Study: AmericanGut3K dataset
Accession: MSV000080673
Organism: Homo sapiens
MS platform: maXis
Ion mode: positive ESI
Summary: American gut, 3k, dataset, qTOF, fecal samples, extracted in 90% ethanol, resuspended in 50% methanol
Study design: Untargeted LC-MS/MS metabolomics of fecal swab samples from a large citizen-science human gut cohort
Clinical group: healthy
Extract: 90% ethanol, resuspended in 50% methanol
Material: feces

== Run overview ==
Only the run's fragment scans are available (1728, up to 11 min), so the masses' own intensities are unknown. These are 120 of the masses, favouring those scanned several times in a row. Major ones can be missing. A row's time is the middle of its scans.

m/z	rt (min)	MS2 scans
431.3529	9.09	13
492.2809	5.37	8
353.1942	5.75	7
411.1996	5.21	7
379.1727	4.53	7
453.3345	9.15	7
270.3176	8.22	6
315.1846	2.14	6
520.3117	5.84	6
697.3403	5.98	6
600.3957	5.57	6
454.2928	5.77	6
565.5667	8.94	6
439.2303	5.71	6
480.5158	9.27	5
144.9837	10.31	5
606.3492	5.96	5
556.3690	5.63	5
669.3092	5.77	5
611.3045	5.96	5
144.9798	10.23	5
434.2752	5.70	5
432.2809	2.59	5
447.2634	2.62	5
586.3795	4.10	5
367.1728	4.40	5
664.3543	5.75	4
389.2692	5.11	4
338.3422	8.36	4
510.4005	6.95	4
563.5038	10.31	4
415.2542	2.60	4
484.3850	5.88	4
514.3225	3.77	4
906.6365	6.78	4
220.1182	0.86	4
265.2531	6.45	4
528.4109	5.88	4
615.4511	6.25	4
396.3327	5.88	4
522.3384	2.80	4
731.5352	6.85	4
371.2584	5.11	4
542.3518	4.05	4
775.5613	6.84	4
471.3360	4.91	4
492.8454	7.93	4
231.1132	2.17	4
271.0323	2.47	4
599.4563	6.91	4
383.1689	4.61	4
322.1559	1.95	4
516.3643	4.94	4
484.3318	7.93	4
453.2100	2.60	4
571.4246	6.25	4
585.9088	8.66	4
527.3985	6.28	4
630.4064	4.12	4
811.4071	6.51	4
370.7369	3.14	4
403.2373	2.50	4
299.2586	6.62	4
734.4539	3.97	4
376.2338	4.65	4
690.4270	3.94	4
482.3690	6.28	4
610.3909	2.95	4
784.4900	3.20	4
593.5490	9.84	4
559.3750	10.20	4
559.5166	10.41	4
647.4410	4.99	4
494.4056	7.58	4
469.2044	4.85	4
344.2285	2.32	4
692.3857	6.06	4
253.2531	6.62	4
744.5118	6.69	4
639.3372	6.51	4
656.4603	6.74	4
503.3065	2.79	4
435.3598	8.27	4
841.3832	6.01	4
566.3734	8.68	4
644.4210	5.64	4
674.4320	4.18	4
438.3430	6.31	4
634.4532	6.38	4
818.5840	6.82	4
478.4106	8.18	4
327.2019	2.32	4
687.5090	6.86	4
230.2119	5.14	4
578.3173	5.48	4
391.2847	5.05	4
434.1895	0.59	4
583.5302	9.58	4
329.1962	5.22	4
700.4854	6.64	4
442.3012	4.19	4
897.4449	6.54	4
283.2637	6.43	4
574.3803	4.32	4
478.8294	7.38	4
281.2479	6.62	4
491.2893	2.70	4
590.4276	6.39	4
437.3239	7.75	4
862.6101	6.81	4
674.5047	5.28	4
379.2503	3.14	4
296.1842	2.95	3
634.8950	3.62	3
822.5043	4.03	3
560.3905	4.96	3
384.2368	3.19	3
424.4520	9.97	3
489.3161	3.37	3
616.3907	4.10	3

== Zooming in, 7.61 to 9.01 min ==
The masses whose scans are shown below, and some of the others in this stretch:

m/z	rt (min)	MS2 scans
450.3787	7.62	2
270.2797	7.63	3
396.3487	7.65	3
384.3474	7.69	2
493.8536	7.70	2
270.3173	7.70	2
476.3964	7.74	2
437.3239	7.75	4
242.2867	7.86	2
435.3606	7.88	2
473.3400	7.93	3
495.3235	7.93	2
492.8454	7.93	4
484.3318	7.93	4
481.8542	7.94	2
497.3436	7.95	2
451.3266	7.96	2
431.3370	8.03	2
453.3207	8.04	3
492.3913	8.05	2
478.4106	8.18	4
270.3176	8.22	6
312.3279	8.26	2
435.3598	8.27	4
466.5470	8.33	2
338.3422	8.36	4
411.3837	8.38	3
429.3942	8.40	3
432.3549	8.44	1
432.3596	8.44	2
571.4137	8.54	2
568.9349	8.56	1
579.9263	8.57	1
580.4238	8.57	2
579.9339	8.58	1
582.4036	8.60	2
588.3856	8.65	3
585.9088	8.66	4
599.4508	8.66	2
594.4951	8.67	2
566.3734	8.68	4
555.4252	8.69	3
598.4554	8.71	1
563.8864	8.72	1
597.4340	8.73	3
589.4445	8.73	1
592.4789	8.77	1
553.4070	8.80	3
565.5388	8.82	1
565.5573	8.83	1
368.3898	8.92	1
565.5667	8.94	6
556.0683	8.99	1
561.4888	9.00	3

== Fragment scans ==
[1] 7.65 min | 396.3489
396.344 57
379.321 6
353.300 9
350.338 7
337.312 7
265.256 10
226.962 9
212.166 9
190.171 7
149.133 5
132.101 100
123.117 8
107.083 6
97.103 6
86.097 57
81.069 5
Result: [M+H]+ of C24H45NO3. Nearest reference: FA 18:1 amide of leucine; the fit is partial. Compound class: N-acyl amide.
Annotated peaks:
81.069: C6H9+
86.097: C5H12N+
132.101: C6H14NO2+
149.133: C11H17+
396.344: precursor

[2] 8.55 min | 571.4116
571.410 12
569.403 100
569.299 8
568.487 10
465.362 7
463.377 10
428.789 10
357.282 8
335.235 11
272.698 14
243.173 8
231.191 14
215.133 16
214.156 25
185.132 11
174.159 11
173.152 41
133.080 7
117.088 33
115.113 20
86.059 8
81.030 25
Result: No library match. Formula: undetermined. Low-mass fragments fit 174.159 C8H20N3O+, 86.059 C4H8NO+.

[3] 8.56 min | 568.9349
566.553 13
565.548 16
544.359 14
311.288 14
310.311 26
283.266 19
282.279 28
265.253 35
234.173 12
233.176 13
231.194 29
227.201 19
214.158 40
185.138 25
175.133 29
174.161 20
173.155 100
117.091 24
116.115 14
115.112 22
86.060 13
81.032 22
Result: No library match. Formula: undetermined. Low-mass fragments fit 115.112 C7H15O+, 86.060 C4H8NO+.

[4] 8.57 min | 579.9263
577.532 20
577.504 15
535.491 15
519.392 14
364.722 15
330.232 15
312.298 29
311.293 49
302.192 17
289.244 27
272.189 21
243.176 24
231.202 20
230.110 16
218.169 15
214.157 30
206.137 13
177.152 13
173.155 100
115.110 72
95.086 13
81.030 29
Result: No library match. Formula: undetermined. Low-mass fragments fit 95.086 C7H11+.

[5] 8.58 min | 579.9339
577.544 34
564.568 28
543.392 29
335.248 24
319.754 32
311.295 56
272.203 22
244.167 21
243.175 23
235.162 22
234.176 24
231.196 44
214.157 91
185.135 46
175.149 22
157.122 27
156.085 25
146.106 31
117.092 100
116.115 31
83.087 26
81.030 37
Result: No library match. Formula: undetermined. Low-mass fragments fit 157.122 C9H17O2+, 117.092 C6H13O2+.

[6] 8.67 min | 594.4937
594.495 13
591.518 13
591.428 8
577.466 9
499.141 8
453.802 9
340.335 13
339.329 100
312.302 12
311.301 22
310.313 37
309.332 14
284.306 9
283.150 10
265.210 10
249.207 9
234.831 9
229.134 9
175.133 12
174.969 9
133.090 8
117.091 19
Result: Best ion formula, uncertain: C32H68NO8+. A better scan would help confirm this.

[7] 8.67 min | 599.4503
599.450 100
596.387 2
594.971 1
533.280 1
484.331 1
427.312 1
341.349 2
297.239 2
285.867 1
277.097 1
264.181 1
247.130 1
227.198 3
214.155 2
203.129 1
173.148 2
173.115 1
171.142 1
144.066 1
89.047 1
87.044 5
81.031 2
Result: Best ion formula, uncertain: C32H64NaO8+. A better scan would help confirm this.

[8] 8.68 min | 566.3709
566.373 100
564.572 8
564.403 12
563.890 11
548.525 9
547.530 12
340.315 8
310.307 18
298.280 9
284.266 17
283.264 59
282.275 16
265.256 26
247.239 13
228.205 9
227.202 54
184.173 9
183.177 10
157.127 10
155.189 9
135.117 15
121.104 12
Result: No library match. Formula: undetermined. Low-mass fragments fit 135.117 C10H15+.

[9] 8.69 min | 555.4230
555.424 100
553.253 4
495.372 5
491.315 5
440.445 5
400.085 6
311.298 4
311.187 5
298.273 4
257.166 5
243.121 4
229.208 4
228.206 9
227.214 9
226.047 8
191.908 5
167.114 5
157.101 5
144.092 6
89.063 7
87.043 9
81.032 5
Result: Composition C30H60NaO7+; not identified further. A better scan would help confirm this.

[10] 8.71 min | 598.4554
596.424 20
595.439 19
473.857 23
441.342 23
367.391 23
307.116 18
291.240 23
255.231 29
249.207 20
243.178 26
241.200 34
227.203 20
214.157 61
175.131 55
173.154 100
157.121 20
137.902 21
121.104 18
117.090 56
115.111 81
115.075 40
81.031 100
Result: Best ion formula, uncertain: C30H64NO10+. A better scan would help confirm this.

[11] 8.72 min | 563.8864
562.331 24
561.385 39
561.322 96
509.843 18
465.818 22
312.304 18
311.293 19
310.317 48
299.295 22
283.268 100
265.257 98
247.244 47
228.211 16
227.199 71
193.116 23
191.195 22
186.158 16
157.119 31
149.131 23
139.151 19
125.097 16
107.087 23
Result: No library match. Formula: undetermined. Low-mass fragments fit 125.097 C8H13O+.

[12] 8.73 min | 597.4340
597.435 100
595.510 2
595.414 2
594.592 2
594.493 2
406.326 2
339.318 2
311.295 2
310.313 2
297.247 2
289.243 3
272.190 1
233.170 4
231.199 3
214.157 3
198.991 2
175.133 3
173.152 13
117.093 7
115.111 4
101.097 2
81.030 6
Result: Best ion formula, uncertain: C32H62NaO8+. This ion alone may not settle the call.

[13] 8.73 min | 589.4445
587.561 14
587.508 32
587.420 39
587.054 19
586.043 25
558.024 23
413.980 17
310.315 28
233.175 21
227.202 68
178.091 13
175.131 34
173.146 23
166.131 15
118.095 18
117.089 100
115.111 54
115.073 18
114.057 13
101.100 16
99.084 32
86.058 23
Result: Best ion formula, uncertain: C36H61O6+. A better scan would help confirm this. Much of the strong signal is not assigned to this ion.

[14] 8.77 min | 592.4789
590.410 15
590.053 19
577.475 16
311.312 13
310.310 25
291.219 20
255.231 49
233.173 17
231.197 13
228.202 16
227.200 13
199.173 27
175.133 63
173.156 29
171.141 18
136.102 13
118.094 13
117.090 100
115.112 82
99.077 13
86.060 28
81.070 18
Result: Best ion formula, uncertain: C32H66NO8+. A better scan would help confirm this.
Annotated peaks:
81.070: C6H9+
115.112: C7H15O+
117.090: C6H13O2+
175.133: C9H19O3+
227.200: C14H27O2+
231.197: C16H25N+•
233.173: C12H25O4+
255.231: C16H31O2+
291.219: C18H29NO2+•
310.310: C20H40NO+

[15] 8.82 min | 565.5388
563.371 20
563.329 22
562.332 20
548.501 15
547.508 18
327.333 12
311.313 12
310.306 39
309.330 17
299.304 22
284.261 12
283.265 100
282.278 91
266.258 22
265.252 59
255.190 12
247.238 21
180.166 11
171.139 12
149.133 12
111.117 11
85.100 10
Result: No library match. Formula: undetermined. Low-mass fragments fit 149.133 C11H17+, 111.117 C8H15+, 85.100 C6H13+.

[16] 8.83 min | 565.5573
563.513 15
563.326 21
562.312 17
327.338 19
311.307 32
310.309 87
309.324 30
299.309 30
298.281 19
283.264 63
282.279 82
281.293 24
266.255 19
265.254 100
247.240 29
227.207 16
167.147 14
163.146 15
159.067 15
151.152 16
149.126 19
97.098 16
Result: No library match. Formula: undetermined.

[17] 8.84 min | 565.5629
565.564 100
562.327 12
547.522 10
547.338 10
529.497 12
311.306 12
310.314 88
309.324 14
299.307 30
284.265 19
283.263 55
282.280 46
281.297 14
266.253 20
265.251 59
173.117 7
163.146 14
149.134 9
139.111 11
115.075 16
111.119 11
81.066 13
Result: Best ion formula, uncertain: C36H73N2O2+. A better scan would help confirm this.
Chance of each structure for C36H72N2O2 [M+H]+:
N-[2-(hexadecanoylamino)ethyl]octadecanamide, CCCCCCCCCCCCCCCCCC(=O)NCCNC(=O)CCCCCCCCCCCCCCC, p=21%
N-[4-(hexadecanoylamino)butyl]hexadecanamide, CCCCCCCCCCCCCCCC(=O)NCCCCNC(=O)CCCCCCCCCCCCCCC, p=9%
other, p=70%
Annotated peaks:
115.075: C6H11O2+
139.111: C9H15O+
265.251: C18H33O+
282.280: C18H36NO+
283.263: C18H35O2+
299.307: C18H39N2O+
309.324: C20H41N2+
311.306: C19H39N2O+
565.564: precursor

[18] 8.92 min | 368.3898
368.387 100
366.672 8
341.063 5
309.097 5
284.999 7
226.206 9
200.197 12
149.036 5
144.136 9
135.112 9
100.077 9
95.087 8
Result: Composition C24H50NO+; not identified further. A better scan would help confirm this.

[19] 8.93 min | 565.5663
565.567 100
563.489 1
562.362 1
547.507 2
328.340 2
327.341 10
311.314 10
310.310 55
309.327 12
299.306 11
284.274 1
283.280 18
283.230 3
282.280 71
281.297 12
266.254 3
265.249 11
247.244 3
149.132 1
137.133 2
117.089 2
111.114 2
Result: Likely N-[2-(hexadecanoylamino)ethyl]octadecanamide, CCCCCCCCCCCCCCCCCC(=O)NCCNC(=O)CCCCCCCCCCCCCCC or a close isomer (C36H72N2O2, [M+H]+). Class: Fatty Acyls. A better scan would help confirm this.
Annotated peaks:
282.280: C18H36NO+
299.306: C18H39N2O+
309.327: C20H41N2+
310.310: C20H40NO+
565.567: precursor

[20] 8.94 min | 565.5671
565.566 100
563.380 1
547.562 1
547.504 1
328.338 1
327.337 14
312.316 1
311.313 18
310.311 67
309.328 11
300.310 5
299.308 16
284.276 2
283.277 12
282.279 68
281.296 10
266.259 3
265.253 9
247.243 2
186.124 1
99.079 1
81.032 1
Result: Likely N-[2-(hexadecanoylamino)ethyl]octadecanamide, CCCCCCCCCCCCCCCCCC(=O)NCCNC(=O)CCCCCCCCCCCCCCC or a close isomer (C36H72N2O2, [M+H]+). A better scan would help confirm this.
Annotated peaks:
265.253: C18H33O+
281.296: C18H37N2+
282.279: C18H36NO+
310.311: C20H40NO+
327.337: C20H43N2O+
565.566: precursor

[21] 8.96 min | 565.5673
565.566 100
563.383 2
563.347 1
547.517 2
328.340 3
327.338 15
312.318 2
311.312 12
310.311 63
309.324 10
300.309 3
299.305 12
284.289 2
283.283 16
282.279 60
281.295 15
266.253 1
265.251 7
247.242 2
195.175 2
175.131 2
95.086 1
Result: Likely N-[2-(hexadecanoylamino)ethyl]octadecanamide, CCCCCCCCCCCCCCCCCC(=O)NCCNC(=O)CCCCCCCCCCCCCCC or a close isomer (C36H72N2O2, [M+H]+).
Annotated peaks:
265.251: C18H33O+
281.295: C18H37N2+
282.279: C18H36NO+
299.305: C18H39N2O+
309.324: C20H41N2+
310.311: C20H40NO+
327.338: C20H43N2O+
565.566: precursor

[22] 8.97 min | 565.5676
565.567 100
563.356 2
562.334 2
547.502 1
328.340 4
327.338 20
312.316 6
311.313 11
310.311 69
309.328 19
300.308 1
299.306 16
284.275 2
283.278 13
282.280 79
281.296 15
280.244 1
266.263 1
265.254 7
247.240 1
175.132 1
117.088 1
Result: Likely N-[2-(hexadecanoylamino)ethyl]octadecanamide, CCCCCCCCCCCCCCCCCC(=O)NCCNC(=O)CCCCCCCCCCCCCCC or a close isomer (C36H72N2O2, [M+H]+). Class: Fatty Acyls.
Annotated peaks:
265.254: C18H33O+
281.296: C18H37N2+
282.280: C18H36NO+
299.306: C18H39N2O+
309.328: C20H41N2+
310.311: C20H40NO+
327.338: C20H43N2O+
565.567: precursor

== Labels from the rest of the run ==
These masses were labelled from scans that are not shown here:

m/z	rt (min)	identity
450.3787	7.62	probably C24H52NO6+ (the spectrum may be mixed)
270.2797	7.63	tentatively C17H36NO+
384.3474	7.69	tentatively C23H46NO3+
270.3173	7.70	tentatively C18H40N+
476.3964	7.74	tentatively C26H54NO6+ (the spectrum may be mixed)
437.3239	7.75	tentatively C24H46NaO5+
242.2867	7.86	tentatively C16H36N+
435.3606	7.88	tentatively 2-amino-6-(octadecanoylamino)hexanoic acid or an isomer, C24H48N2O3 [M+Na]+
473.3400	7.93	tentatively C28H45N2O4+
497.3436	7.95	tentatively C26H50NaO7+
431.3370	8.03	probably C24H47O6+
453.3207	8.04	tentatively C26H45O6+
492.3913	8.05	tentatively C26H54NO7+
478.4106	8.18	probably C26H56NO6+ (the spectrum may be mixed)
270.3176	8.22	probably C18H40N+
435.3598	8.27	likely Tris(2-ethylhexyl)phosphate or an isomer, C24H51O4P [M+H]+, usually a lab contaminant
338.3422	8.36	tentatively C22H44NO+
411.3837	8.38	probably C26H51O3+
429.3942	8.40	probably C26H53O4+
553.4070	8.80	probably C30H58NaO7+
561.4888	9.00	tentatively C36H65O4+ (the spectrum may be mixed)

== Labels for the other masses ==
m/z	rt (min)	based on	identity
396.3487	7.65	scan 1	tentatively FA 18:1 amide of leucine or an isomer, C24H45NO3 [M+H]+
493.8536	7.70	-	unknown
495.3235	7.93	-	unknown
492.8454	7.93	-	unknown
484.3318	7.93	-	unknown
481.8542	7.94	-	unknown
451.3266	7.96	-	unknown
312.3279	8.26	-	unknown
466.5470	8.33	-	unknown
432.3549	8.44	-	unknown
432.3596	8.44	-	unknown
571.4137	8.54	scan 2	unknown
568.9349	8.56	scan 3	unknown
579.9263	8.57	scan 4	unknown
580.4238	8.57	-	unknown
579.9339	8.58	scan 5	unknown
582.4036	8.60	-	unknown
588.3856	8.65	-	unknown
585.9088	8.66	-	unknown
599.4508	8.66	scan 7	tentatively C32H64NaO8+
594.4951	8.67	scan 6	tentatively C32H68NO8+
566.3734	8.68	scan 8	unknown
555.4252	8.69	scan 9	probably C30H60NaO7+
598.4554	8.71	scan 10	tentatively C30H64NO10+
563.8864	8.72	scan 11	unknown
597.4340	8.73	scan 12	tentatively C32H62NaO8+
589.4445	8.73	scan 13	tentatively C36H61O6+ (the spectrum may be mixed)
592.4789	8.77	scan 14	tentatively C32H66NO8+
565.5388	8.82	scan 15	unknown
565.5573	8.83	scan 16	unknown
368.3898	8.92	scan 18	probably C24H50NO+
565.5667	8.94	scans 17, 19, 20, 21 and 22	likely N-[2-(hexadecanoylamino)ethyl]octadecanamide or an isomer, C36H72N2O2 [M+H]+, usually a lab contaminant
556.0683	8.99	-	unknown